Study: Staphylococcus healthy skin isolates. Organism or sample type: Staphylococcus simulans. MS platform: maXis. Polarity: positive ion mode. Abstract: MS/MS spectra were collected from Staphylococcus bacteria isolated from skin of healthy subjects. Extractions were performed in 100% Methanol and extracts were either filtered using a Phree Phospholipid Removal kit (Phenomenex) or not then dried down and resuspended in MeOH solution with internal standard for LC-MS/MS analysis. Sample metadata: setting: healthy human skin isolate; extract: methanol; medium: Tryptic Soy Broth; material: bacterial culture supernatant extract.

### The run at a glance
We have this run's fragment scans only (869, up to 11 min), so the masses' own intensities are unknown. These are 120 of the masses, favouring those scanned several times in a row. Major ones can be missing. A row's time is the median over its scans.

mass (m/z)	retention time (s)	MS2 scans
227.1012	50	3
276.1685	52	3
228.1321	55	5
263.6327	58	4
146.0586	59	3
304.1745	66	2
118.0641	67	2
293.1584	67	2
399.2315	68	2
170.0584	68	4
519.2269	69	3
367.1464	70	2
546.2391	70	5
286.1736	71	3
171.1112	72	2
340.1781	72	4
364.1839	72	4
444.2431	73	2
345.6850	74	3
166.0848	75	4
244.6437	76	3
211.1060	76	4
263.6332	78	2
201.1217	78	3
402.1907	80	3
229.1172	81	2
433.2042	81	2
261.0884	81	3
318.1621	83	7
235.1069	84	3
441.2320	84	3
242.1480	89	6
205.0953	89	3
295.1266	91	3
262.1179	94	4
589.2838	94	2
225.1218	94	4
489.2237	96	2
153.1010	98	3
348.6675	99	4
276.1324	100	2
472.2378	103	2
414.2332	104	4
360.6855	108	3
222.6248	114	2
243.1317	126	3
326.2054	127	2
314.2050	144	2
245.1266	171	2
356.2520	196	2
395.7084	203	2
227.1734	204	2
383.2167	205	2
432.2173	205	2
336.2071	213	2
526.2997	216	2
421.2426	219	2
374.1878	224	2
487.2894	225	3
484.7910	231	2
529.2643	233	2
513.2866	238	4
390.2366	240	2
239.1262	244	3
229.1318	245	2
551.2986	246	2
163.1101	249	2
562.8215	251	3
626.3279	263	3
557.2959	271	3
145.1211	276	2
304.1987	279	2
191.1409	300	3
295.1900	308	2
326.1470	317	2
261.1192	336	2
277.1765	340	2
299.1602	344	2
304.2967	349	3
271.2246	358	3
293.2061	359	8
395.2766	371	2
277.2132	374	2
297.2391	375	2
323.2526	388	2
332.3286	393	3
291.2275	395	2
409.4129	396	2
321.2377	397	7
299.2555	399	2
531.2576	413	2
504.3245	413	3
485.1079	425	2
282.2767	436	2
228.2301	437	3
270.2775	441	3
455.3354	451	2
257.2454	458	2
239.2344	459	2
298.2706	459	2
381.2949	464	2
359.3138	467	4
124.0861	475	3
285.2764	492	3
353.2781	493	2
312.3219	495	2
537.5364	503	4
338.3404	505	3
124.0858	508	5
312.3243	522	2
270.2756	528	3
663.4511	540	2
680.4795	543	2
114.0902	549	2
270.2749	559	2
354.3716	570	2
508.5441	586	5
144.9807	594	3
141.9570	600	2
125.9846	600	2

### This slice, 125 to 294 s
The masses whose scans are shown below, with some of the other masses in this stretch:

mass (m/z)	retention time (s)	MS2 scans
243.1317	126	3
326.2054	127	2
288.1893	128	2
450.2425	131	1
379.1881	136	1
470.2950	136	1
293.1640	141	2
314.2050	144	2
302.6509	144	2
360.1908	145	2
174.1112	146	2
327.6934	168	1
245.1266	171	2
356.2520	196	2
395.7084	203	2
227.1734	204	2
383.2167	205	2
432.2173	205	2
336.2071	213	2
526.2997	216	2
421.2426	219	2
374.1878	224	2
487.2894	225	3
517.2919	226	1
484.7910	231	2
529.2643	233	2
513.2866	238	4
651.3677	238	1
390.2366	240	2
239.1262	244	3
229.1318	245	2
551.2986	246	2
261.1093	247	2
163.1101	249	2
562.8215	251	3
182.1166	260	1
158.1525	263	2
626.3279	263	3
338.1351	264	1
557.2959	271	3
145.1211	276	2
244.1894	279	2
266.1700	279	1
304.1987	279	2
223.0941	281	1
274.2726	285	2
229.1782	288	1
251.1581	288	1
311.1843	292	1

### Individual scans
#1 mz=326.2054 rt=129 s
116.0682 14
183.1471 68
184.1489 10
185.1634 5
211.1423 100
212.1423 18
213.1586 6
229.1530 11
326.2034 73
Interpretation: Tentative composition C16H28N3O4+. The call may need more than this one scan.
Peak formulas, by exact mass: 326.2034: precursor; 229.1530: C11H21N2O3+ (loss of C5H7NO); 213.1586: C11H21N2O2+; 212.1423: C15H18N+; 211.1423: C11H19N2O2+; 185.1634: C10H21N2O+; 183.1471: C10H19N2O+

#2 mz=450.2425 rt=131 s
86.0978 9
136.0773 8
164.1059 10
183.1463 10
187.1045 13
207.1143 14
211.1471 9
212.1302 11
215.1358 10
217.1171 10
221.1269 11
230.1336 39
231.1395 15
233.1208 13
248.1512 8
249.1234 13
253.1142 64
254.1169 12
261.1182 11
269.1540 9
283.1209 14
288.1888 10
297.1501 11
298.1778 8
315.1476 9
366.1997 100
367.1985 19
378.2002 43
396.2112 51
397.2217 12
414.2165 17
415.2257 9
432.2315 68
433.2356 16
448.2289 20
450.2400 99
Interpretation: Formula candidates: C23H36N3O4S+ 0.14. Neutral losses: H2O to 432.2315, 3 H2O to 396.2112. By mass alone: 86.0978 C5H12N+.

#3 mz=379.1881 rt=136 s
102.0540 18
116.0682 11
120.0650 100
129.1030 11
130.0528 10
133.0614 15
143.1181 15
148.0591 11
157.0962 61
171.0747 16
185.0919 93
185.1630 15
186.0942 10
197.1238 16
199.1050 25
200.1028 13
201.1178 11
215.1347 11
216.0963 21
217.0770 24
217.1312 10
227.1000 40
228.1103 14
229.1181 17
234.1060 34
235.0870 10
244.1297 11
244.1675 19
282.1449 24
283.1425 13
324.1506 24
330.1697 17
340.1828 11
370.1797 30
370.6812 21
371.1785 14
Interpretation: Formula candidates: C16H31N2O6S+ 0.21. By mass alone: 120.0650 C4H10NO3+, 102.0540 C4H8NO2+.

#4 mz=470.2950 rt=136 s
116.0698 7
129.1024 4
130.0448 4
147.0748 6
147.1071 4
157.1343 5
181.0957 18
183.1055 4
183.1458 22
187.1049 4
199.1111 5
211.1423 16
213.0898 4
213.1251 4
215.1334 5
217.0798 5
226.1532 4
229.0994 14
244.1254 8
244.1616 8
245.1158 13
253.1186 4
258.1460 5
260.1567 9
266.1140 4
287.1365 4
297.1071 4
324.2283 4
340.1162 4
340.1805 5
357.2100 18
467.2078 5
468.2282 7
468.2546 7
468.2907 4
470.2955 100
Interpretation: By mass alone: 147.0748 C5H11N2O3+, 116.0698 C5H10NO2+.

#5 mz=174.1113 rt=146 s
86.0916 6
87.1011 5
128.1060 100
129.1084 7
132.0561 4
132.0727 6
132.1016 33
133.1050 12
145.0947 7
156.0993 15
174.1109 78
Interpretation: Ion C8H16NO3+, likely [M+H]+ of C8H15NO3; structure open. Class: Carboxylic acids and derivatives. This scan alone may not settle the call.
Peak formulas, by exact mass: 174.1109: precursor; 132.1016: C6H14NO2+ (loss of C2H2O); 128.1060: C7H14NO+ (loss of CH2O2)
Possible structures for C8H15NO3 [M+H]+ (probability): N-acetyl-l-leucine, CC(=O)NC(CC(C)C)C(=O)O, p=0.46; N-Acetyl-allo-isoleucine, CCC(C)C(NC(C)=O)C(=O)O, p=0.09; N-acetyl-d-norleucine, CCCCC(NC(C)=O)C(=O)O, p=0.03; something else, p=0.42

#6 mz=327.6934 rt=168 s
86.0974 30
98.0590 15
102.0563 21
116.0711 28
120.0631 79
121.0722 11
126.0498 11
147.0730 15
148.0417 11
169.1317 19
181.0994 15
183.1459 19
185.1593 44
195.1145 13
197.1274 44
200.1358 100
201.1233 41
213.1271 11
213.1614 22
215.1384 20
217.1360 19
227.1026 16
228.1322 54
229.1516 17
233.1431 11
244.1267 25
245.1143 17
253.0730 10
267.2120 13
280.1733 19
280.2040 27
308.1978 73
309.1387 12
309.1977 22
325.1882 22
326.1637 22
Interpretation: By mass alone: 116.0711 C5H10NO2+, 102.0563 C4H8NO2+, 86.0974 C5H12N+. Often a marker: 86.0974 (leucine or isoleucine immonium); isomers are possible.

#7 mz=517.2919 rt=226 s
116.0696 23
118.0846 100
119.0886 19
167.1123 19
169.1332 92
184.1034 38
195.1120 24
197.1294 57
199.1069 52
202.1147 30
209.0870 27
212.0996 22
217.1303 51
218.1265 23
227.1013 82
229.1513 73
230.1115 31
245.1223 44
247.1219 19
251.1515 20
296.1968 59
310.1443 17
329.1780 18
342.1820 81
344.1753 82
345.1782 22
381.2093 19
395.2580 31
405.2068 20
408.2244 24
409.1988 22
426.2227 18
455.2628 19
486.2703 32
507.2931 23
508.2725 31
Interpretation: By mass alone: 118.0846 C5H12NO2+, 116.0696 C5H10NO2+.

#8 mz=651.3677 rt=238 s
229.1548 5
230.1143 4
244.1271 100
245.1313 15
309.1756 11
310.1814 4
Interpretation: Ion C31H51N6O9+, likely [M+H]+ of C31H50N6O9; structure open.
Peak formulas, by exact mass: 309.1756: C11H25N4O6+; 230.1143: C9H16N3O4+; 229.1548: C11H21N2O3+

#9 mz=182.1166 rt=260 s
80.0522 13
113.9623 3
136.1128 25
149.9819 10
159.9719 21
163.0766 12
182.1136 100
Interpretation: Neutral losses: CH2O2 to 136.1128. By mass alone: 136.1128 C9H14N+.

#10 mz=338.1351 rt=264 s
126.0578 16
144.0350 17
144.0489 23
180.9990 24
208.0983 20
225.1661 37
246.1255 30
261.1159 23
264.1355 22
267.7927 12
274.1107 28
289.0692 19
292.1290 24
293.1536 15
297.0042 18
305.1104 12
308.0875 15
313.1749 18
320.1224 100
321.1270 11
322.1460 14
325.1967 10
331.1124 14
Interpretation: Neutral losses: H2O to 320.1224, CH2O2 to 292.1290, C2H2O3 to 264.1355.

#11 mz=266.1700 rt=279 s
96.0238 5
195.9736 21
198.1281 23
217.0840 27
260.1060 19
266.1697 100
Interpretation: Ion formula C13H25NNaO3+; adduct and structure open. Another ion of the same compound would help confirm this.

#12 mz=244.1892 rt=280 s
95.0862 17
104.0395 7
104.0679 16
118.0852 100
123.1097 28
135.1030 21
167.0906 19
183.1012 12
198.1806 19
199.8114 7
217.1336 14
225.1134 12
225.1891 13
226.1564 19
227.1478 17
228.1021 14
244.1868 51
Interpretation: Formula candidates: C13H26NO3+ 0.46. By mass alone: 118.0852 C5H12NO2+, 95.0862 C7H11+.

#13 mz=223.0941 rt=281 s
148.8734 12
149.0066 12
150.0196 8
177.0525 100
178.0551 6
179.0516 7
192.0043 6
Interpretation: Likely Diethyl phthalate, CCOC(=O)c1ccccc1C(=O)OCC (C12H14O4, [M+H]+). This scan alone may not settle the call.
Peak formulas, by exact mass: 177.0525: C10H9O3+ (loss of C2H6O)
Possible structures for C12H14O4 [M+H]+ (probability): Diethyl phthalate, CCOC(=O)c1ccccc1C(=O)OCC, p=0.88; something else, p=0.12

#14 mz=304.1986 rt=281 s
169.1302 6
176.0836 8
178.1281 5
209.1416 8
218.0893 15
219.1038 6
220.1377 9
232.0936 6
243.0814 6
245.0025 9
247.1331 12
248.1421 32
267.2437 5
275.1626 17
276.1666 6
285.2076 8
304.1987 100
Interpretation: Tentative composition C17H26N3O2+. This scan alone may not settle the call.

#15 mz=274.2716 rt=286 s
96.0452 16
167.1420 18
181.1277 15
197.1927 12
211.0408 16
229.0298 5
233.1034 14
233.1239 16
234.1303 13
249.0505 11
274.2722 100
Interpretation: Tentative composition C16H36NO2+. This scan alone may not settle the call.

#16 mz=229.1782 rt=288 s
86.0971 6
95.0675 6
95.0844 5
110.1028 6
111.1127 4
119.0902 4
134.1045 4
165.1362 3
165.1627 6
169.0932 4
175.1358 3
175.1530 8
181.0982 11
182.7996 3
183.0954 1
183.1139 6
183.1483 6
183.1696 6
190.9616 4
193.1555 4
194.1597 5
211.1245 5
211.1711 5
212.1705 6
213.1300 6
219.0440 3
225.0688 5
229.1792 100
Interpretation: Neutral losses: CH2O2 + H2O to 165.1627.

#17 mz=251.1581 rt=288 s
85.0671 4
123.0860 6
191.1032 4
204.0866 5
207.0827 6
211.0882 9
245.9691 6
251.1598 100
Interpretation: Tentative composition C13H24NaO3+. Another ion of the same compound would help confirm this.

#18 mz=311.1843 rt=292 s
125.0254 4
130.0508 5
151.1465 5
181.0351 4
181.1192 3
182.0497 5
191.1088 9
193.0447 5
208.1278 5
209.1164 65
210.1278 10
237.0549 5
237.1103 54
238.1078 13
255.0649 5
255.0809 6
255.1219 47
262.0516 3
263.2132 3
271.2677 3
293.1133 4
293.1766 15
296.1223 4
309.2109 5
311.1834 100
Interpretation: Tentative composition C17H27O5+. This scan alone may not settle the call.
Peak formulas, by exact mass: 311.1834: precursor; 293.1766: C17H25O4+ (loss of H2O); 255.1219: C13H19O5+ (loss of C4H8); 237.1103: C13H17O4+ (loss of C4H10O); 209.1164: C12H17O3+; 151.1465: C11H19+

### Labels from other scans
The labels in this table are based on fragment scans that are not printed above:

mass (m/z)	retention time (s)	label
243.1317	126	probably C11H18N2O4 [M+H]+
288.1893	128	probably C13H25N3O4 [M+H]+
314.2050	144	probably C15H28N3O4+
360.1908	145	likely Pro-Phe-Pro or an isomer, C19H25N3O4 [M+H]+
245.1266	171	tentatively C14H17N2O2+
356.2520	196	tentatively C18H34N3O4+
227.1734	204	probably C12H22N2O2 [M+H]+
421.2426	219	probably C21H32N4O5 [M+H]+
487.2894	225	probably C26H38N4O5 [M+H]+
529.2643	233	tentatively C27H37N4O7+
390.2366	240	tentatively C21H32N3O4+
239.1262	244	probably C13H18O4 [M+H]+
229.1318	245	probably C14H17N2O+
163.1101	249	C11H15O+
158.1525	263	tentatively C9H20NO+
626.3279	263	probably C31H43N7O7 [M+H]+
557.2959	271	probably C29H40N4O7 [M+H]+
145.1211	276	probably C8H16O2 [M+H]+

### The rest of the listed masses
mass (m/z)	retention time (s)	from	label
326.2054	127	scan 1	tentatively C16H28N3O4+
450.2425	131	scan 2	unknown
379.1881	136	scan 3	unknown
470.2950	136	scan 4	unknown
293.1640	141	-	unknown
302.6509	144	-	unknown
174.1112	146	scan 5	probably C8H15NO3 [M+H]+
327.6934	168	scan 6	unknown
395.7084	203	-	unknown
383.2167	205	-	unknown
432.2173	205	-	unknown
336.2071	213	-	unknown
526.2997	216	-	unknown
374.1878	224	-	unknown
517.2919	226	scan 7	unknown
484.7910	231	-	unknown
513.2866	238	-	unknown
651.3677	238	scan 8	probably C31H50N6O9 [M+H]+
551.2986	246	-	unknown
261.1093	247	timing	probably [M+Na]+ of the molecule that gives 239.1262 (C13H18O4)
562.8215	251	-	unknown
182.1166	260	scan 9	unknown
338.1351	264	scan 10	unknown
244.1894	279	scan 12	unknown
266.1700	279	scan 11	probably C13H25NNaO3+
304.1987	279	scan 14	tentatively C17H26N3O2+
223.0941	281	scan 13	likely Diethyl phthalate, C12H14O4 [M+H]+, usually a lab contaminant
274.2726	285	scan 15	tentatively C16H36NO2+
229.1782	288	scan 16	unknown
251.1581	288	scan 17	tentatively C13H24NaO3+
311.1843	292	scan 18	tentatively C17H27O5+

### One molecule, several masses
- At 244 s, 2 masses probably come from one molecule, C13H18O4: 239.1262 [M+H]+ and 261.1093 [M+Na]+.